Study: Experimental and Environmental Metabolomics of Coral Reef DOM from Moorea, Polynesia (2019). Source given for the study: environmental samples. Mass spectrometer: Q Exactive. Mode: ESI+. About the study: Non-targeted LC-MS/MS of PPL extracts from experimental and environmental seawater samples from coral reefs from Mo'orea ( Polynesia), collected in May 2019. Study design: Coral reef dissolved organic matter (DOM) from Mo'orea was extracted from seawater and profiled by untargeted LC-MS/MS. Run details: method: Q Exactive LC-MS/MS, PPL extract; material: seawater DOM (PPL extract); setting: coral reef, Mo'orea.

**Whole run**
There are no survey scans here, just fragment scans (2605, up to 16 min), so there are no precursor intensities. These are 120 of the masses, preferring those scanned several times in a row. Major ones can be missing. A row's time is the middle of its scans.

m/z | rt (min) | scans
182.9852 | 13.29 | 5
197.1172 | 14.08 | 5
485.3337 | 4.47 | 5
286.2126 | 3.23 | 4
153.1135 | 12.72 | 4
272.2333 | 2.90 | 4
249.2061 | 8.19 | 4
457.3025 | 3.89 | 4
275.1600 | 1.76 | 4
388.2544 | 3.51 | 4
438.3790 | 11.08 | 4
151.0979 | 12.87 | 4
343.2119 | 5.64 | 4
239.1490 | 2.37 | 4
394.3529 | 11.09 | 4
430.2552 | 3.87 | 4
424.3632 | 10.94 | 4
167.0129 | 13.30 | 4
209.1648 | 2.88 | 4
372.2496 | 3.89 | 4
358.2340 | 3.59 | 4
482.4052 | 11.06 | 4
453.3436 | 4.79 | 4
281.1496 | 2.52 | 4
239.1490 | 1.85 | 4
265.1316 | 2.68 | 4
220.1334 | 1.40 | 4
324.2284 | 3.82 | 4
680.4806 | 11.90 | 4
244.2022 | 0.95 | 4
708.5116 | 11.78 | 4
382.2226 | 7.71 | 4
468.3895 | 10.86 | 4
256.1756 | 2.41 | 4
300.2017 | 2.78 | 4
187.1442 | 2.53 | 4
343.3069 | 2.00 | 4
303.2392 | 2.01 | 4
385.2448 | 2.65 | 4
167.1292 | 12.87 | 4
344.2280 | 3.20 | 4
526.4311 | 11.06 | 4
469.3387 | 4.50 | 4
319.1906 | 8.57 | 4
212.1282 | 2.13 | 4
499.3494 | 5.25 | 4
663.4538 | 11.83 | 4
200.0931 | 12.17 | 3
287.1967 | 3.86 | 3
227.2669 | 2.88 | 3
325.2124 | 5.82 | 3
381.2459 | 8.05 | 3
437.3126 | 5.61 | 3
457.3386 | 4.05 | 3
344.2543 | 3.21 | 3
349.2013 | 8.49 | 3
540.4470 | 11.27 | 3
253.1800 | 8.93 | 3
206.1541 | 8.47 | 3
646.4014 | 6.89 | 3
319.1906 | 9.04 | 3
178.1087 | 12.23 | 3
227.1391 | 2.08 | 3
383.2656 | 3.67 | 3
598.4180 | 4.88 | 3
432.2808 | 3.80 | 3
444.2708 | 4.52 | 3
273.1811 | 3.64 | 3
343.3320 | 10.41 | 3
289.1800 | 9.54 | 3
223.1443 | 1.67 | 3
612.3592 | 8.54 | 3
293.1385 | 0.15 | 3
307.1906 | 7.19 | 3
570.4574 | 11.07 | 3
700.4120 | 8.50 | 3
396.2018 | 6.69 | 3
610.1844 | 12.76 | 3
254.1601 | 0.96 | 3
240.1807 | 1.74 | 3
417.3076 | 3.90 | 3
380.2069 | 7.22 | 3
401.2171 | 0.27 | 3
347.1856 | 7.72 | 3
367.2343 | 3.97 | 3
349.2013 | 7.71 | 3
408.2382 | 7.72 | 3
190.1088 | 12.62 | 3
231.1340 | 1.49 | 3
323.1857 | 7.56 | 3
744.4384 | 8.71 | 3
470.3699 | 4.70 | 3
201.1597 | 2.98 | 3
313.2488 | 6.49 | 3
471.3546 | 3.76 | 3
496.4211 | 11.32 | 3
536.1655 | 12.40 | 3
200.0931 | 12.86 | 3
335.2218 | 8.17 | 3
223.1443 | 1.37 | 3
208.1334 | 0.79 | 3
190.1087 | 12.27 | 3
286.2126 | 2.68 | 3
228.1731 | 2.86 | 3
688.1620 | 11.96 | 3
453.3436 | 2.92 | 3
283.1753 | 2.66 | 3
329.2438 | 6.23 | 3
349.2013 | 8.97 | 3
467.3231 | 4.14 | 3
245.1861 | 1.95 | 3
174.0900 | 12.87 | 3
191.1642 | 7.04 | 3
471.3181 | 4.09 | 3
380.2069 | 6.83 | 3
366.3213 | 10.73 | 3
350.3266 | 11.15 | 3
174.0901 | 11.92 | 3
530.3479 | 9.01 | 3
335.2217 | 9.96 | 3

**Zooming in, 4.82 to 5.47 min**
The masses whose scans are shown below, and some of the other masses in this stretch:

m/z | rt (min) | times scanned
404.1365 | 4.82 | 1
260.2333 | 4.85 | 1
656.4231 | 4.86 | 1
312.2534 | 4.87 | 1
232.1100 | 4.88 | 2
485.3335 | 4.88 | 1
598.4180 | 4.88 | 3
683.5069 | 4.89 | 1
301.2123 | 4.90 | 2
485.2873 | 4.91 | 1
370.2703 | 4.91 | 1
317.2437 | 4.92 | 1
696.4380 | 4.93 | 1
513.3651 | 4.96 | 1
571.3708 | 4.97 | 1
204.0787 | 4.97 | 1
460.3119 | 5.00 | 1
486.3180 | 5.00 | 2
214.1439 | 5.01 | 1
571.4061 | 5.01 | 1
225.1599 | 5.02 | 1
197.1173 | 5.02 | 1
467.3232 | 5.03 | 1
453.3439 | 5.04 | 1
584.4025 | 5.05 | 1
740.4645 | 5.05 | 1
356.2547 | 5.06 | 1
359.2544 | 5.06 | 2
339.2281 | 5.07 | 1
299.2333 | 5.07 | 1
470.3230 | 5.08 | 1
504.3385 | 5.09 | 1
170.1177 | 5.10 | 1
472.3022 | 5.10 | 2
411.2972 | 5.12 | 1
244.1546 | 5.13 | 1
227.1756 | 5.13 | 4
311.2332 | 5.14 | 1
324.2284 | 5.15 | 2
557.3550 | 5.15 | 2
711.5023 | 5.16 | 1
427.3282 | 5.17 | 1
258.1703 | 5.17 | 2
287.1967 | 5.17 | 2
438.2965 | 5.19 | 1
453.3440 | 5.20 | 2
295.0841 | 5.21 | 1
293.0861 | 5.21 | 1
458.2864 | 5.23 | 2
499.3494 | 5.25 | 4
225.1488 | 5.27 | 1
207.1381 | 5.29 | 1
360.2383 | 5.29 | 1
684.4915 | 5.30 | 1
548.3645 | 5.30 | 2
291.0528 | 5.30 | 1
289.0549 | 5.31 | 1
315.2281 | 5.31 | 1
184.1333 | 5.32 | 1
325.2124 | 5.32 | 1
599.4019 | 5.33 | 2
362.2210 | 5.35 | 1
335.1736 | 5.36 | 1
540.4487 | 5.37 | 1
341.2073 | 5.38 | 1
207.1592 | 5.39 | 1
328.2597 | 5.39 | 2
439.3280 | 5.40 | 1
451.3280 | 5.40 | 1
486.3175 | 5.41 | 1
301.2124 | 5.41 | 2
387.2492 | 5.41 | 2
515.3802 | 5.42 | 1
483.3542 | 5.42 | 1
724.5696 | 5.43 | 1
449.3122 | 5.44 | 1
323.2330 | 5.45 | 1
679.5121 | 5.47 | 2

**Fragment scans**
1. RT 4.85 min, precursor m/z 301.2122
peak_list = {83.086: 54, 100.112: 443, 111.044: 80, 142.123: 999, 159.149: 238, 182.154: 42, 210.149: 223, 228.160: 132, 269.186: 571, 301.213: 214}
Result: C15H29N2O4+; most likely C15H28N2O4 as [M+H]+. No structure assigned. (p = 1.00). Likely class: Fatty Acyls.
Peak formulas, by exact mass:
301.213: precursor
269.186: C14H25N2O3+ (CH4O lost)
228.160: C12H22NO3+ (C3H7NO lost)
210.149: C12H20NO2+ (C3H9NO2 lost)
182.154: C11H20NO+
159.149: C8H19N2O+
142.123: C8H16NO+
111.044: C6H7O2+
100.112: C6H14N+
83.086: C6H11+
Chance of each structure for C15H28N2O4 [M+H]+:
CC(=O)NCCCCCCNC(=O)CCCCCC(=O)O (in silico) (0.06)
COC(=O)CCCCC(=O)NCCCCCCNC(C)=O (in silico) (0.06)
not listed (0.88)

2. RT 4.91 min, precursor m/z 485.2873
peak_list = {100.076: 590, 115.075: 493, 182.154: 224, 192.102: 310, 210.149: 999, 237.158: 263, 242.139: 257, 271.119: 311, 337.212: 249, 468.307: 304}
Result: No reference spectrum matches. No formula scored well. Low-mass fragments fit 115.075 C6H11O2+, 100.076 C5H10NO+.

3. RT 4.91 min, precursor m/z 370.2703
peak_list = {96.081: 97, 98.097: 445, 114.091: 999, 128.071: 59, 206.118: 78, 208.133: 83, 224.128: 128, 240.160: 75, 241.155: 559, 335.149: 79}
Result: C19H36N3O4+; most likely C19H35N3O4 as [M+H]+. No structure assigned. (p = 0.90).
Peak formulas, by exact mass:
241.155: C12H21N2O3+
240.160: C13H22NO3+
224.128: C12H18NO3+
208.133: C12H18NO2+
128.071: C6H10NO2+
114.091: C6H12NO+
98.097: C6H12N+
96.081: C6H10N+

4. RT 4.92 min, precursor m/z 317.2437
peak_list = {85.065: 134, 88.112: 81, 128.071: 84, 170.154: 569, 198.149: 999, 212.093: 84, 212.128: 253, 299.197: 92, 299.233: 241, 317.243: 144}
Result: C16H33N2O4+; most likely C16H32N2O4 as [M+H]+. No structure assigned. (p = 0.74). Likely class: Carboxylic acids and derivatives.
Peak formulas, by exact mass:
317.243: precursor
299.233: C16H31N2O3+ (H2O lost)
198.149: C11H20NO2+
170.154: C10H20NO+
128.071: C6H10NO2+
88.112: C5H14N+
85.065: C5H9O+

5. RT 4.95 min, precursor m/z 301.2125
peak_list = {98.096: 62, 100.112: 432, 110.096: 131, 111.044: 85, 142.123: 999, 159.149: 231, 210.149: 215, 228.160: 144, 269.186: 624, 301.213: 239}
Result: C15H29N2O4+; most likely C15H28N2O4 as [M+H]+. No structure assigned. (p = 1.00). Likely class: Fatty Acyls.
Peak formulas, by exact mass:
301.213: precursor
269.186: C14H25N2O3+ (CH4O lost)
228.160: C12H22NO3+ (C3H7NO lost)
210.149: C12H20NO2+ (C3H9NO2 lost)
159.149: C8H19N2O+
142.123: C8H16NO+
111.044: C6H7O2+
110.096: C7H12N+
100.112: C6H14N+
98.096: C6H12N+
Chance of each structure for C15H28N2O4 [M+H]+:
CC(=O)NCCCCCCNC(=O)CCCCCC(=O)O (in silico) (0.06)
COC(=O)CCCCC(=O)NCCCCCCNC(C)=O (in silico) (0.06)
not listed (0.88)

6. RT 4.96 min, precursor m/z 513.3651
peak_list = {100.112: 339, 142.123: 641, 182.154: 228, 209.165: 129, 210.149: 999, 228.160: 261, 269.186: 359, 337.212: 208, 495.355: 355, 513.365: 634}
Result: C26H49N4O6+; most likely C26H48N4O6 as [M+H]+. No structure assigned. (p = 0.99). Likely class: Fatty Acyls.
Peak formulas, by exact mass:
513.365: precursor
495.355: C26H47N4O5+ (H2O lost)
337.212: C18H29N2O4+
269.186: C14H25N2O3+
228.160: C12H22NO3+
210.149: C12H20NO2+
209.165: C12H21N2O+
182.154: C11H20NO+
142.123: C8H16NO+
100.112: C6H14N+

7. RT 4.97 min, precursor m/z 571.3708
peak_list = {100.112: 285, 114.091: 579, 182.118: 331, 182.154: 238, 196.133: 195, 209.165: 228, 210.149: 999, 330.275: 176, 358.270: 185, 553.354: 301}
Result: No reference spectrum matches. Tentative formulas, best first: C28H51N4O8+, score 0.49. Low-mass fragments fit 114.091 C6H12NO+, 100.112 C6H14N+.

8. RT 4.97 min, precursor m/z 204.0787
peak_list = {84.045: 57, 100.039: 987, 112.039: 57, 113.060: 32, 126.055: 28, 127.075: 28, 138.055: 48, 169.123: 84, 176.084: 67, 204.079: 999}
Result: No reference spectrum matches. Tentative formulas, best first: C8H15NO3P+, score 0.39. Low-mass fragments fit 112.039 C5H6NO2+, 100.039 C4H6NO2+, 84.045 C4H6NO+.

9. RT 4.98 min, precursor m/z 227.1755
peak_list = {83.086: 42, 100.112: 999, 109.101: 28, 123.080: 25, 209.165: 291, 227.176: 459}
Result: Composition C12H23N2O2+; not identified further. (p = 1.00).
Peak formulas, by exact mass:
227.176: precursor
209.165: C12H21N2O+ (H2O lost)
100.112: C6H14N+
83.086: C6H11+

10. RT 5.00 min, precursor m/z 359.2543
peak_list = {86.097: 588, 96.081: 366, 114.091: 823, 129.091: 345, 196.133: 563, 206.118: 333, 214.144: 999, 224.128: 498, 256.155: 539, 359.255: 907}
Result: C18H35N2O5+; most likely C18H34N2O5 as [M+H]+. No structure assigned. (p = 0.98). Likely class: Fatty Acyls.
Peak formulas, by exact mass:
359.255: precursor
256.155: C13H22NO4+
214.144: C11H20NO3+
196.133: C11H18NO2+
129.091: C7H13O2+
114.091: C6H12NO+
96.081: C6H10N+
86.097: C5H12N+

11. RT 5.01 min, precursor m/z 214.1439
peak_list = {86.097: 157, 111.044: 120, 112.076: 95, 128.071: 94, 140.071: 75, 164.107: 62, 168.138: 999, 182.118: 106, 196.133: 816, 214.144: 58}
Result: Composition C11H20NO3+; not identified further. (p = 1.00).
Peak formulas, by exact mass:
214.144: precursor
196.133: C11H18NO2+ (H2O lost)
182.118: C10H16NO2+ (CH4O lost)
168.138: C10H18NO+ (CH2O2 lost)
164.107: C10H14NO+
140.071: C7H10NO2+ (C4H10O lost)
128.071: C6H10NO2+ (C5H10O lost)
112.076: C6H10NO+
111.044: C6H7O2+
86.097: C5H12N+

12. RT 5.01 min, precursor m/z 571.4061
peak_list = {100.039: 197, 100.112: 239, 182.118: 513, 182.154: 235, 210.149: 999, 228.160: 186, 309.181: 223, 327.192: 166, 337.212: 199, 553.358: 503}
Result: C29H55N4O7+; most likely C29H54N4O7 as [M+H]+. No structure assigned. (p = 0.91).
Peak formulas, by exact mass:
337.212: C18H29N2O4+
327.192: C16H27N2O5+
309.181: C16H25N2O4+
228.160: C12H22NO3+
210.149: C12H20NO2+
182.154: C11H20NO+
182.118: C10H16NO2+
100.112: C6H14N+
100.039: C4H6NO2+

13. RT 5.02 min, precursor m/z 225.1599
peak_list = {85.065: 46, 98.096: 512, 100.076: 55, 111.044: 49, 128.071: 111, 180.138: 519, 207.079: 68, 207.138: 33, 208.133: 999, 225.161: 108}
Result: Composition C12H21N2O2+; not identified further. (p = 0.99).
Peak formulas, by exact mass:
225.161: precursor
208.133: C12H18NO2+ (NH3 lost)
180.138: C11H18NO+ (CH3NO lost)
128.071: C6H10NO2+ (C6H11N lost)
111.044: C6H7O2+
100.076: C5H10NO+
98.096: C6H12N+
85.065: C5H9O+

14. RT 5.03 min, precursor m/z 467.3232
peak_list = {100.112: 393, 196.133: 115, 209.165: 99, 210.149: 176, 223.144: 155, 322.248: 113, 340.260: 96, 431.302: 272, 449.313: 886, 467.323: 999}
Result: C24H43N4O5+; most likely C24H42N4O5 as [M+H]+. No structure assigned. (p = 0.91).
Peak formulas, by exact mass:
467.323: precursor
449.313: C24H41N4O4+ (H2O lost)
431.302: C24H39N4O3+ (2 H2O lost)
340.260: C18H34N3O3+
322.248: C18H32N3O2+
223.144: C12H19N2O2+
210.149: C12H20NO2+
209.165: C12H21N2O+
196.133: C11H18NO2+
100.112: C6H14N+

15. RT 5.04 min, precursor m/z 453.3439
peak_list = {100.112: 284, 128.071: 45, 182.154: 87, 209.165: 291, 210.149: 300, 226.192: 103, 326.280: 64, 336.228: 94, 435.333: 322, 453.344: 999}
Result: Composition C24H45N4O4+; not identified further. (p = 1.00). Likely class: Lactams.
Peak formulas, by exact mass:
453.344: precursor
435.333: C24H43N4O3+ (H2O lost)
336.228: C18H30N3O3+
326.280: C18H36N3O2+
226.192: C12H24N3O+
210.149: C12H20NO2+
209.165: C12H21N2O+
182.154: C11H20NO+
128.071: C6H10NO2+
100.112: C6H14N+

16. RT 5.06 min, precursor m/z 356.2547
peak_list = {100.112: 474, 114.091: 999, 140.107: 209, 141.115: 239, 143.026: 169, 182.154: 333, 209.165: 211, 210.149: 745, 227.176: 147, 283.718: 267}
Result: Composition C18H34N3O4+; not identified further. Another ion of the same compound would help confirm this. (p = 0.95).
Peak formulas, by exact mass:
227.176: C12H23N2O2+
210.149: C12H20NO2+
209.165: C12H21N2O+
182.154: C11H20NO+
140.107: C8H14NO+
114.091: C6H12NO+
100.112: C6H14N+

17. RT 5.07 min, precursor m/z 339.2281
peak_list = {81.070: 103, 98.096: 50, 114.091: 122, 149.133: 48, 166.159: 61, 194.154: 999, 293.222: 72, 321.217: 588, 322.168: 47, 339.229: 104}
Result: C18H31N2O4+; most likely C18H30N2O4 as [M+H]+. No structure assigned. (p = 0.84).
Peak formulas, by exact mass:
339.229: precursor
321.217: C18H29N2O3+ (H2O lost)
293.222: C17H29N2O2+ (CH2O2 lost)
194.154: C12H20NO+
166.159: C11H20N+
149.133: C11H17+
114.091: C6H12NO+
98.096: C6H12N+
81.070: C6H9+

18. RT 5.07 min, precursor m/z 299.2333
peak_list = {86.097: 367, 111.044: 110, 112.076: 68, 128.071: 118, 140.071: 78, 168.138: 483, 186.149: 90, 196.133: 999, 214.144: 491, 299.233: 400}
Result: C16H31N2O3+; most likely C16H30N2O3 as [M+H]+. No structure assigned. (p = 0.81).
Peak formulas, by exact mass:
299.233: precursor
214.144: C11H20NO3+ (C5H11N lost)
196.133: C11H18NO2+
186.149: C10H20NO2+
168.138: C10H18NO+
140.071: C7H10NO2+
128.071: C6H10NO2+
112.076: C6H10NO+
111.044: C6H7O2+
86.097: C5H12N+

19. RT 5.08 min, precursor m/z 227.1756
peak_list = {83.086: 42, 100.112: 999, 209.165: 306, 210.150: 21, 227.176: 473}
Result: Composition C12H23N2O2+; not identified further. (p = 1.00).
Peak formulas, by exact mass:
227.176: precursor
209.165: C12H21N2O+ (H2O lost)
100.112: C6H14N+
83.086: C6H11+

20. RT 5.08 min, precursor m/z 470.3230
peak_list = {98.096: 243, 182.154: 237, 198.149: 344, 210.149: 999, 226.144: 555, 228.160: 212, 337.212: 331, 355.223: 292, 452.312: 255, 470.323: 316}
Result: C24H44N3O6+; most likely C24H43N3O6 as [M+H]+. No structure assigned. (p = 0.87).
Peak formulas, by exact mass:
470.323: precursor
452.312: C24H42N3O5+ (H2O lost)
355.223: C18H31N2O5+
337.212: C18H29N2O4+
228.160: C12H22NO3+
226.144: C12H20NO3+
210.149: C12H20NO2+
198.149: C11H20NO2+
182.154: C11H20NO+
98.096: C6H12N+

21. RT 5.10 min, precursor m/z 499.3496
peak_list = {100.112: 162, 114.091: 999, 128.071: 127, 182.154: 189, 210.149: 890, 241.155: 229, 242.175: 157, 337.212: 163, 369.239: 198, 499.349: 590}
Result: C25H47N4O6+; most likely C25H46N4O6 as [M+H]+. No structure assigned. (p = 1.00). Likely class: Fatty Acyls.
Peak formulas, by exact mass:
499.349: precursor
369.239: C19H33N2O5+
337.212: C18H29N2O4+
242.175: C13H24NO3+
241.155: C12H21N2O3+
210.149: C12H20NO2+
182.154: C11H20NO+
128.071: C6H10NO2+
114.091: C6H12NO+
100.112: C6H14N+

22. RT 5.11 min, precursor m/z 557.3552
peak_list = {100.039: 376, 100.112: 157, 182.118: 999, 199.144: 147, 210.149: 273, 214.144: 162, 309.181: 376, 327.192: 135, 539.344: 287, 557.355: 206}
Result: C27H49N4O8+; most likely C27H48N4O8 as [M+H]+. No structure assigned. (p = 0.99). Likely class: Fatty Acyls.
Peak formulas, by exact mass:
557.355: precursor
539.344: C27H47N4O7+ (H2O lost)
327.192: C16H27N2O5+
309.181: C16H25N2O4+
214.144: C11H20NO3+
210.149: C12H20NO2+
199.144: C10H19N2O2+
182.118: C10H16NO2+
100.112: C6H14N+
100.039: C4H6NO2+
Chance of each structure for C27H48N4O8 [M+H]+:
COC(=O)CCC(=O)NCCCCCCNC(=O)CCCCC(=O)NCCCCCCNC(=O)CCC(=O)O (in silico) (0.10)
not listed (0.90)

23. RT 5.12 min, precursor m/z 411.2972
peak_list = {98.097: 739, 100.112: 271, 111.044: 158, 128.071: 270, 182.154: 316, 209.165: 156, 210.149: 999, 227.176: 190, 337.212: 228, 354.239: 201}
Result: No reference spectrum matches. Tentative formulas, best first: C21H39N4O4+, score 0.28. Low-mass fragments fit 128.071 C6H10NO2+, 111.044 C6H7O2+, 100.112 C6H14N+, 98.097 C6H12N+.

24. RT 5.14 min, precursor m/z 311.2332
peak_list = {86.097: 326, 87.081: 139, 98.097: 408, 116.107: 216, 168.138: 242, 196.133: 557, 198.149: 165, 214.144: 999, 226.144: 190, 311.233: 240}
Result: Best ion formula, uncertain: C17H31N2O3+. (p = 0.84).
Peak formulas, by exact mass:
311.233: precursor
226.144: C12H20NO3+ (C5H11N lost)
214.144: C11H20NO3+ (C6H11N lost)
198.149: C11H20NO2+
196.133: C11H18NO2+
168.138: C10H18NO+
116.107: C6H14NO+
98.097: C6H12N+
87.081: C5H11O+
86.097: C5H12N+

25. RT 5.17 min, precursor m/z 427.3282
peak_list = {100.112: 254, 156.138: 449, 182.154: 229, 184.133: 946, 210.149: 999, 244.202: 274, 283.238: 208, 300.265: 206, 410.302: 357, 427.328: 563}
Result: C22H43N4O4+; most likely C22H42N4O4 as [M+H]+. No structure assigned. (p = 0.97).
Peak formulas, by exact mass:
427.328: precursor
410.302: C22H40N3O4+ (NH3 lost)
300.265: C16H34N3O2+
283.238: C16H31N2O2+
244.202: C12H26N3O2+
210.149: C12H20NO2+
184.133: C10H18NO2+
182.154: C11H20NO+
156.138: C9H18NO+
100.112: C6H14N+

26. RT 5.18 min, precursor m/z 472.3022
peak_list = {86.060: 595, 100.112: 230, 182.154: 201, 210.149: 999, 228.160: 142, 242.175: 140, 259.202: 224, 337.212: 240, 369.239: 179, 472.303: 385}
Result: C23H42N3O7+; most likely C23H41N3O7 as [M+H]+. No structure assigned. (p = 0.95). Likely class: Carboxylic acids and derivatives.
Peak formulas, by exact mass:
472.303: precursor
369.239: C19H33N2O5+
337.212: C18H29N2O4+
259.202: C13H27N2O3+
242.175: C13H24NO3+
228.160: C12H22NO3+
210.149: C12H20NO2+
182.154: C11H20NO+
100.112: C6H14N+
86.060: C4H8NO+

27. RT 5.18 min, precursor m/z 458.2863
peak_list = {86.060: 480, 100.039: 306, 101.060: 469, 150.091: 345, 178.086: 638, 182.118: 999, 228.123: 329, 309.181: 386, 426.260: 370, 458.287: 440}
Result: C22H40N3O7+; most likely C22H39N3O7 as [M+H]+. No structure assigned. (p = 0.99).
Peak formulas, by exact mass:
458.287: precursor
426.260: C21H36N3O6+ (CH4O lost)
309.181: C16H25N2O4+
228.123: C11H18NO4+
182.118: C10H16NO2+
178.086: C10H12NO2+
150.091: C9H12NO+
101.060: C5H9O2+
100.039: C4H6NO2+
86.060: C4H8NO+

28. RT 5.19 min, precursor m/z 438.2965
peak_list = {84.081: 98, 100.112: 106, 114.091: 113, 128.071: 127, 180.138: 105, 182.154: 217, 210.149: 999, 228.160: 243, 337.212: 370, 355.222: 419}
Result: Composition C23H40N3O5+; not identified further. (p = 0.95).
Peak formulas, by exact mass:
355.222: C18H31N2O5+ (C5H9N lost)
337.212: C18H29N2O4+
228.160: C12H22NO3+
210.149: C12H20NO2+
182.154: C11H20NO+
180.138: C11H18NO+
128.071: C6H10NO2+
114.091: C6H12NO+
100.112: C6H14N+
84.081: C5H10N+

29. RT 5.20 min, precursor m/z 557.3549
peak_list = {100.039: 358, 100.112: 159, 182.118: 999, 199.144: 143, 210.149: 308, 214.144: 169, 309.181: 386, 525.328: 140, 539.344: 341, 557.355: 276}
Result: C27H49N4O8+; most likely C27H48N4O8 as [M+H]+. No structure assigned. (p = 0.99). Likely class: Fatty Acyls.
Peak formulas, by exact mass:
557.355: precursor
539.344: C27H47N4O7+ (H2O lost)
525.328: C26H45N4O7+ (CH4O lost)
309.181: C16H25N2O4+
214.144: C11H20NO3+
210.149: C12H20NO2+
199.144: C10H19N2O2+
182.118: C10H16NO2+
100.112: C6H14N+
100.039: C4H6NO2+
Chance of each structure for C27H48N4O8 [M+H]+:
COC(=O)CCC(=O)NCCCCCCNC(=O)CCCCC(=O)NCCCCCCNC(=O)CCC(=O)O (in silico) (0.10)
not listed (0.90)

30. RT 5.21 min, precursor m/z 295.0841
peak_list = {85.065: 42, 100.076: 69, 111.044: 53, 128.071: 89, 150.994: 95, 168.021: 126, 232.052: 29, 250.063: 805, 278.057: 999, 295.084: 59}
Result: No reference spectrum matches. Tentative formulas, best first: C14H16ClN2O3+, score 0.53; C13H16N2O4P+, score 0.22; C10H16N4NaO3S+, score 0.10. If right, neutral C14H15ClN2O3, [M+H]+. Under C14H16ClN2O3+: assigned product ions: 278.057 C14H13ClNO3+, 250.063 C13H13ClNO2+, 168.021 C8H7ClNO+, 150.994 C8H4ClO+, 128.071 C6H10NO2+, 111.044 C6H7O2+, 100.076 C5H10NO+, 85.065 C5H9O+. Mass differences fit NH3 to 278.057, CH3NO to 250.063.

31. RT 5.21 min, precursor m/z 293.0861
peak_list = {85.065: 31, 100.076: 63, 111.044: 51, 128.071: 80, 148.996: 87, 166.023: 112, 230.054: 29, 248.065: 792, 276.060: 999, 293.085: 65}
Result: C11H22BrN2O2+; most likely C11H21BrN2O2 as [M+H]+. No structure assigned. (p = 0.82). Likely class: Fatty Acyls.
Peak formulas, by exact mass:
293.085: precursor
276.060: C11H19BrNO2+ (NH3 lost)
248.065: C10H19BrNO+ (CH3NO lost)
166.023: C5H13BrN+
148.996: C5H10Br+
128.071: C6H10NO2+
111.044: C6H7O2+
100.076: C5H10NO+
Chance of each structure for C11H21BrN2O2 [M+H]+:
NC(=O)CCCCC(=O)NCCCCCBr (in silico) (0.16)
not listed (0.84)

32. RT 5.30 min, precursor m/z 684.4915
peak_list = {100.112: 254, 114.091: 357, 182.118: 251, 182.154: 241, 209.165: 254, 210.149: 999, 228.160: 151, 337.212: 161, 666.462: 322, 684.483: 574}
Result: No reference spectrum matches. No formula scored well. Low-mass fragments fit 114.091 C6H12NO+, 100.112 C6H14N+.

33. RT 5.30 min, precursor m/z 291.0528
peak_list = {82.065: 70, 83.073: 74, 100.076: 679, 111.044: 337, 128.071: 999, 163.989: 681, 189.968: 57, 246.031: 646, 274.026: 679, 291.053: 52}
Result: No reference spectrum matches. Tentative formulas, best first: C10H12N4NaO3S+, score 0.20; C13H12N2O4P+, score 0.18. Mass differences fit NH3 to 274.026, CH3NO to 246.031. Low-mass fragments fit 111.044 C6H7O2+, 82.065 C5H8N+.

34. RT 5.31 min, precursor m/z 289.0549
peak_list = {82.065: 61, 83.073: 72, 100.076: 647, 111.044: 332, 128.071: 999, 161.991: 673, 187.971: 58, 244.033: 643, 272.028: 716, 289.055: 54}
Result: Best ion formula, uncertain: C11H18BrN2O2+. (p = 0.63).
Peak formulas, by exact mass:
289.055: precursor
272.028: C11H15BrNO2+ (NH3 lost)
244.033: C10H15BrNO+ (CH3NO lost)
187.971: C6H7BrNO+
161.991: C5H9BrN+
128.071: C6H10NO2+
111.044: C6H7O2+
100.076: C5H10NO+
82.065: C5H8N+

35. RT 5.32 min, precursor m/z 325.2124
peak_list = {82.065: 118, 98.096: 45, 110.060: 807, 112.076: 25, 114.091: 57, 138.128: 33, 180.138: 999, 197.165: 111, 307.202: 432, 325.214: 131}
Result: Composition C17H29N2O4+; not identified further. (p = 0.99).
Peak formulas, by exact mass:
325.214: precursor
307.202: C17H27N2O3+ (H2O lost)
197.165: C11H21N2O+
180.138: C11H18NO+
114.091: C6H12NO+
110.060: C6H8NO+
98.096: C6H12N+
82.065: C5H8N+

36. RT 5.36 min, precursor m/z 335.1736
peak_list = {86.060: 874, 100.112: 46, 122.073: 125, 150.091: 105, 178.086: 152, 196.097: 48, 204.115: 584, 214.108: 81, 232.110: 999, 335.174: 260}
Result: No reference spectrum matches. No formula scored well. Low-mass fragments fit 150.091 C9H12NO+, 86.060 C4H8NO+.

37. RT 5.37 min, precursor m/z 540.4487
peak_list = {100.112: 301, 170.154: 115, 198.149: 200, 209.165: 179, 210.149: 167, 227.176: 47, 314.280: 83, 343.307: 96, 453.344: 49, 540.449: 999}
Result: C29H58N5O4+; most likely C29H57N5O4 as [M+H]+. No structure assigned. (p = 0.95).
Peak formulas, by exact mass:
540.449: precursor
453.344: C24H45N4O4+ (C5H13N lost)
343.307: C18H39N4O2+
314.280: C17H36N3O2+
227.176: C12H23N2O2+
210.149: C12H20NO2+
209.165: C12H21N2O+
198.149: C11H20NO2+
170.154: C10H20NO+
100.112: C6H14N+

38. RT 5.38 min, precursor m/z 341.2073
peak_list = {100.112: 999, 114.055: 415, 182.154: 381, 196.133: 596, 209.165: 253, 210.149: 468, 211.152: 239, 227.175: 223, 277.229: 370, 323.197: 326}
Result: Best ion formula, uncertain: C17H29N2O5+. (p = 0.66).
Peak formulas, by exact mass:
323.197: C17H27N2O4+ (H2O lost)
227.175: C12H23N2O2+
210.149: C12H20NO2+
209.165: C12H21N2O+
196.133: C11H18NO2+
182.154: C11H20NO+
114.055: C5H8NO2+
100.112: C6H14N+

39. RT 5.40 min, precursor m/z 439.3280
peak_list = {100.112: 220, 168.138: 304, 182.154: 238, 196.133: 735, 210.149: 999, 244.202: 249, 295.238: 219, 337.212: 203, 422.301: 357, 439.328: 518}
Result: C23H43N4O4+; most likely C23H42N4O4 as [M+H]+. No structure assigned. (p = 0.89).
Peak formulas, by exact mass:
439.328: precursor
422.301: C23H40N3O4+ (NH3 lost)
337.212: C18H29N2O4+
295.238: C17H31N2O2+
244.202: C12H26N3O2+
210.149: C12H20NO2+
196.133: C11H18NO2+
182.154: C11H20NO+
168.138: C10H18NO+
100.112: C6H14N+

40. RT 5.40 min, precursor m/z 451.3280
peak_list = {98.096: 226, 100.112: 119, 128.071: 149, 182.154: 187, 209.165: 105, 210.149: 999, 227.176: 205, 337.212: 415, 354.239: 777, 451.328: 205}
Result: Composition C24H43N4O4+; not identified further. (p = 0.98). Likely class: Lactams.
Peak formulas, by exact mass:
451.328: precursor
354.239: C18H32N3O4+ (C6H11N lost)
337.212: C18H29N2O4+
227.176: C12H23N2O2+
210.149: C12H20NO2+
209.165: C12H21N2O+
182.154: C11H20NO+
128.071: C6H10NO2+
100.112: C6H14N+
98.096: C6H12N+

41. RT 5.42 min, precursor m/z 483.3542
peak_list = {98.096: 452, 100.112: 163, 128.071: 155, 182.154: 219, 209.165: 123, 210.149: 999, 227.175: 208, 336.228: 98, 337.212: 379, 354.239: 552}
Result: C25H47N4O5+; most likely C25H46N4O5 as [M+H]+. No structure assigned. (p = 0.88).
Peak formulas, by exact mass:
354.239: C18H32N3O4+
337.212: C18H29N2O4+
336.228: C18H30N3O3+
227.175: C12H23N2O2+
210.149: C12H20NO2+
209.165: C12H21N2O+
182.154: C11H20NO+
128.071: C6H10NO2+
100.112: C6H14N+
98.096: C6H12N+

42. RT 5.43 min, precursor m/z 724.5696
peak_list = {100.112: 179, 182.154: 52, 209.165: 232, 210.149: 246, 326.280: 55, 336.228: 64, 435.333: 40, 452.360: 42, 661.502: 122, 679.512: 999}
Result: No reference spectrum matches. No formula scored well. Mass differences fit C2H7N to 679.512. Low-mass fragments fit 100.112 C6H14N+.

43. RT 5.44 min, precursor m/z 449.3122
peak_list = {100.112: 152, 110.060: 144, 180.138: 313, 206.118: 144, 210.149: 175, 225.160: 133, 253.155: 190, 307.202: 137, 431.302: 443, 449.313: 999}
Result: Composition C24H41N4O4+; not identified further. (p = 0.99).
Peak formulas, by exact mass:
449.313: precursor
431.302: C24H39N4O3+ (H2O lost)
307.202: C17H27N2O3+
253.155: C13H21N2O3+
225.160: C12H21N2O2+
210.149: C12H20NO2+
206.118: C12H16NO2+
180.138: C11H18NO+
110.060: C6H8NO+
100.112: C6H14N+

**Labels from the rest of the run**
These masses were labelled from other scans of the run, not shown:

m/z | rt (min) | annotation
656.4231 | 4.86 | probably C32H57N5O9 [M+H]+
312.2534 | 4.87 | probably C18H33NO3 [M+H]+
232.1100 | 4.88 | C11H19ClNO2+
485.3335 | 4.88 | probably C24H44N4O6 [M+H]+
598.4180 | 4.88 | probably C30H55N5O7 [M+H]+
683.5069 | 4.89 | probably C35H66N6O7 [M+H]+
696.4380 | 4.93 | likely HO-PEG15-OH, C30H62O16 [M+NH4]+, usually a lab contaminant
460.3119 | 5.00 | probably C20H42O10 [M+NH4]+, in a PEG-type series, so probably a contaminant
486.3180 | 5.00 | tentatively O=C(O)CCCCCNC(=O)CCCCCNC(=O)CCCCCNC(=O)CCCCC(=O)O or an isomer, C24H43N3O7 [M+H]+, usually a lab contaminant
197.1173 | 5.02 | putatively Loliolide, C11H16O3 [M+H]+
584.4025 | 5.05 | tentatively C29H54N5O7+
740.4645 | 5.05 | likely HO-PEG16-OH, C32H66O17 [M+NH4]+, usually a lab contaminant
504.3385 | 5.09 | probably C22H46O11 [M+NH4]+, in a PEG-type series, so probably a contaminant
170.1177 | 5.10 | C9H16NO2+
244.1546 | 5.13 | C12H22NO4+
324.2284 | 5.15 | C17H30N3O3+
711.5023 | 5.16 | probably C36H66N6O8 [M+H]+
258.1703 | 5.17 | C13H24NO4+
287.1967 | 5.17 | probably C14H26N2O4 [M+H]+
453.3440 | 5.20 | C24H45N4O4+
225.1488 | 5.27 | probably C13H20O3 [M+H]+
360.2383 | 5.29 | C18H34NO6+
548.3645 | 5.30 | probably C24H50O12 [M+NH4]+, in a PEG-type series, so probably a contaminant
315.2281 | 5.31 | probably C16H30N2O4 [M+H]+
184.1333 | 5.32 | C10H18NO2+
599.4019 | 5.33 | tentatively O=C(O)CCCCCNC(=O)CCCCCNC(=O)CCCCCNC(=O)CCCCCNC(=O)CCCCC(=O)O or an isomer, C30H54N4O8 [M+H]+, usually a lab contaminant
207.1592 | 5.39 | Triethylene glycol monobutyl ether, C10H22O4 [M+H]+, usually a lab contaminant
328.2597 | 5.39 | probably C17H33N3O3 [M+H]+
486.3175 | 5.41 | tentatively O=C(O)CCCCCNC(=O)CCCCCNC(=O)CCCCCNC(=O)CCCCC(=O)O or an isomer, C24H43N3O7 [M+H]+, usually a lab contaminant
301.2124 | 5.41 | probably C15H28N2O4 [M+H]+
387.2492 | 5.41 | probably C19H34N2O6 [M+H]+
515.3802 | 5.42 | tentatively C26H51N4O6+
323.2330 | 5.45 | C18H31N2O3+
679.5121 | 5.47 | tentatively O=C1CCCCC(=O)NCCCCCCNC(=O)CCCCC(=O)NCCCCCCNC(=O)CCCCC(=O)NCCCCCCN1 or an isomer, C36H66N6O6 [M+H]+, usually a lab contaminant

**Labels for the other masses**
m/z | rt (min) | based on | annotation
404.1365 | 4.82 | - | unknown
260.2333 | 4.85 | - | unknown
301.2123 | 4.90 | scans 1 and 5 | probably C15H28N2O4 [M+H]+
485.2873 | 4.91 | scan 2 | unknown
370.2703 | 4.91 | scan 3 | probably C19H35N3O4 [M+H]+
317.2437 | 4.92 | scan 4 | probably C16H32N2O4 [M+H]+
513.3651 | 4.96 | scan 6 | probably C26H48N4O6 [M+H]+
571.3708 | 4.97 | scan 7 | unknown
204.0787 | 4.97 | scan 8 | unknown
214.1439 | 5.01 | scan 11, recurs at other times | C11H20NO3+ (perhaps background, or a peak's tail)
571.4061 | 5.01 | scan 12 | probably C29H54N4O7 [M+H]+
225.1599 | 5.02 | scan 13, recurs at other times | C12H21N2O2+ (perhaps background, or a peak's tail)
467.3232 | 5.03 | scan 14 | probably C24H42N4O5 [M+H]+
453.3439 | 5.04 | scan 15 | C24H45N4O4+
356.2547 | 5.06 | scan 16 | probably C18H34N3O4+
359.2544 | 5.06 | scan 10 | probably C18H34N2O5 [M+H]+
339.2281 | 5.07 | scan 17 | probably C18H30N2O4 [M+H]+
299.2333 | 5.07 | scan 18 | probably C16H30N2O3 [M+H]+
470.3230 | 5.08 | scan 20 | probably C24H43N3O6 [M+H]+
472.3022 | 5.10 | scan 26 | probably C23H41N3O7 [M+H]+
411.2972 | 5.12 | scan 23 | unknown
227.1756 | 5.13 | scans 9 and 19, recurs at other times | C12H23N2O2+ (perhaps background, or a peak's tail)
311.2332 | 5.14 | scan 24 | tentatively C17H31N2O3+
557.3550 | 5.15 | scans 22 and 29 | probably C27H48N4O8 [M+H]+
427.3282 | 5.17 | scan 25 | probably C22H42N4O4 [M+H]+
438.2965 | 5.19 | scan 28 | C23H40N3O5+
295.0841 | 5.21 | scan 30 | unknown
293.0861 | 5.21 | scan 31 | probably C11H21BrN2O2 [M+H]+
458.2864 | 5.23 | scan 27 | probably C22H39N3O7 [M+H]+
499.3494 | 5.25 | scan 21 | probably C25H46N4O6 [M+H]+
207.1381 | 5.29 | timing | probably [M+H-H2O]+ of the molecule that gives 225.1488 (C13H20O3)
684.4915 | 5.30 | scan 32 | unknown
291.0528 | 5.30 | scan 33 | unknown
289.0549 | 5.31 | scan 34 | tentatively C11H18BrN2O2+
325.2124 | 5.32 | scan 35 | C17H29N2O4+
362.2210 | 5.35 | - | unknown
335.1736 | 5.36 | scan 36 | unknown
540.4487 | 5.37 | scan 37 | probably C29H57N5O4 [M+H]+
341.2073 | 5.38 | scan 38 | tentatively C17H29N2O5+
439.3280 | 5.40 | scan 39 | probably C23H42N4O4 [M+H]+
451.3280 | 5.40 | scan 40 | C24H43N4O4+
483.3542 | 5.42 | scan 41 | probably C25H46N4O5 [M+H]+
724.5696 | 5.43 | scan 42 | unknown
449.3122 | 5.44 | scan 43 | C24H41N4O4+

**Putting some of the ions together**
- At 5.27 min, 2 masses probably come from one molecule, C13H20O3: 225.1488 [M+H]+ and 207.1381 [M+H-H2O]+.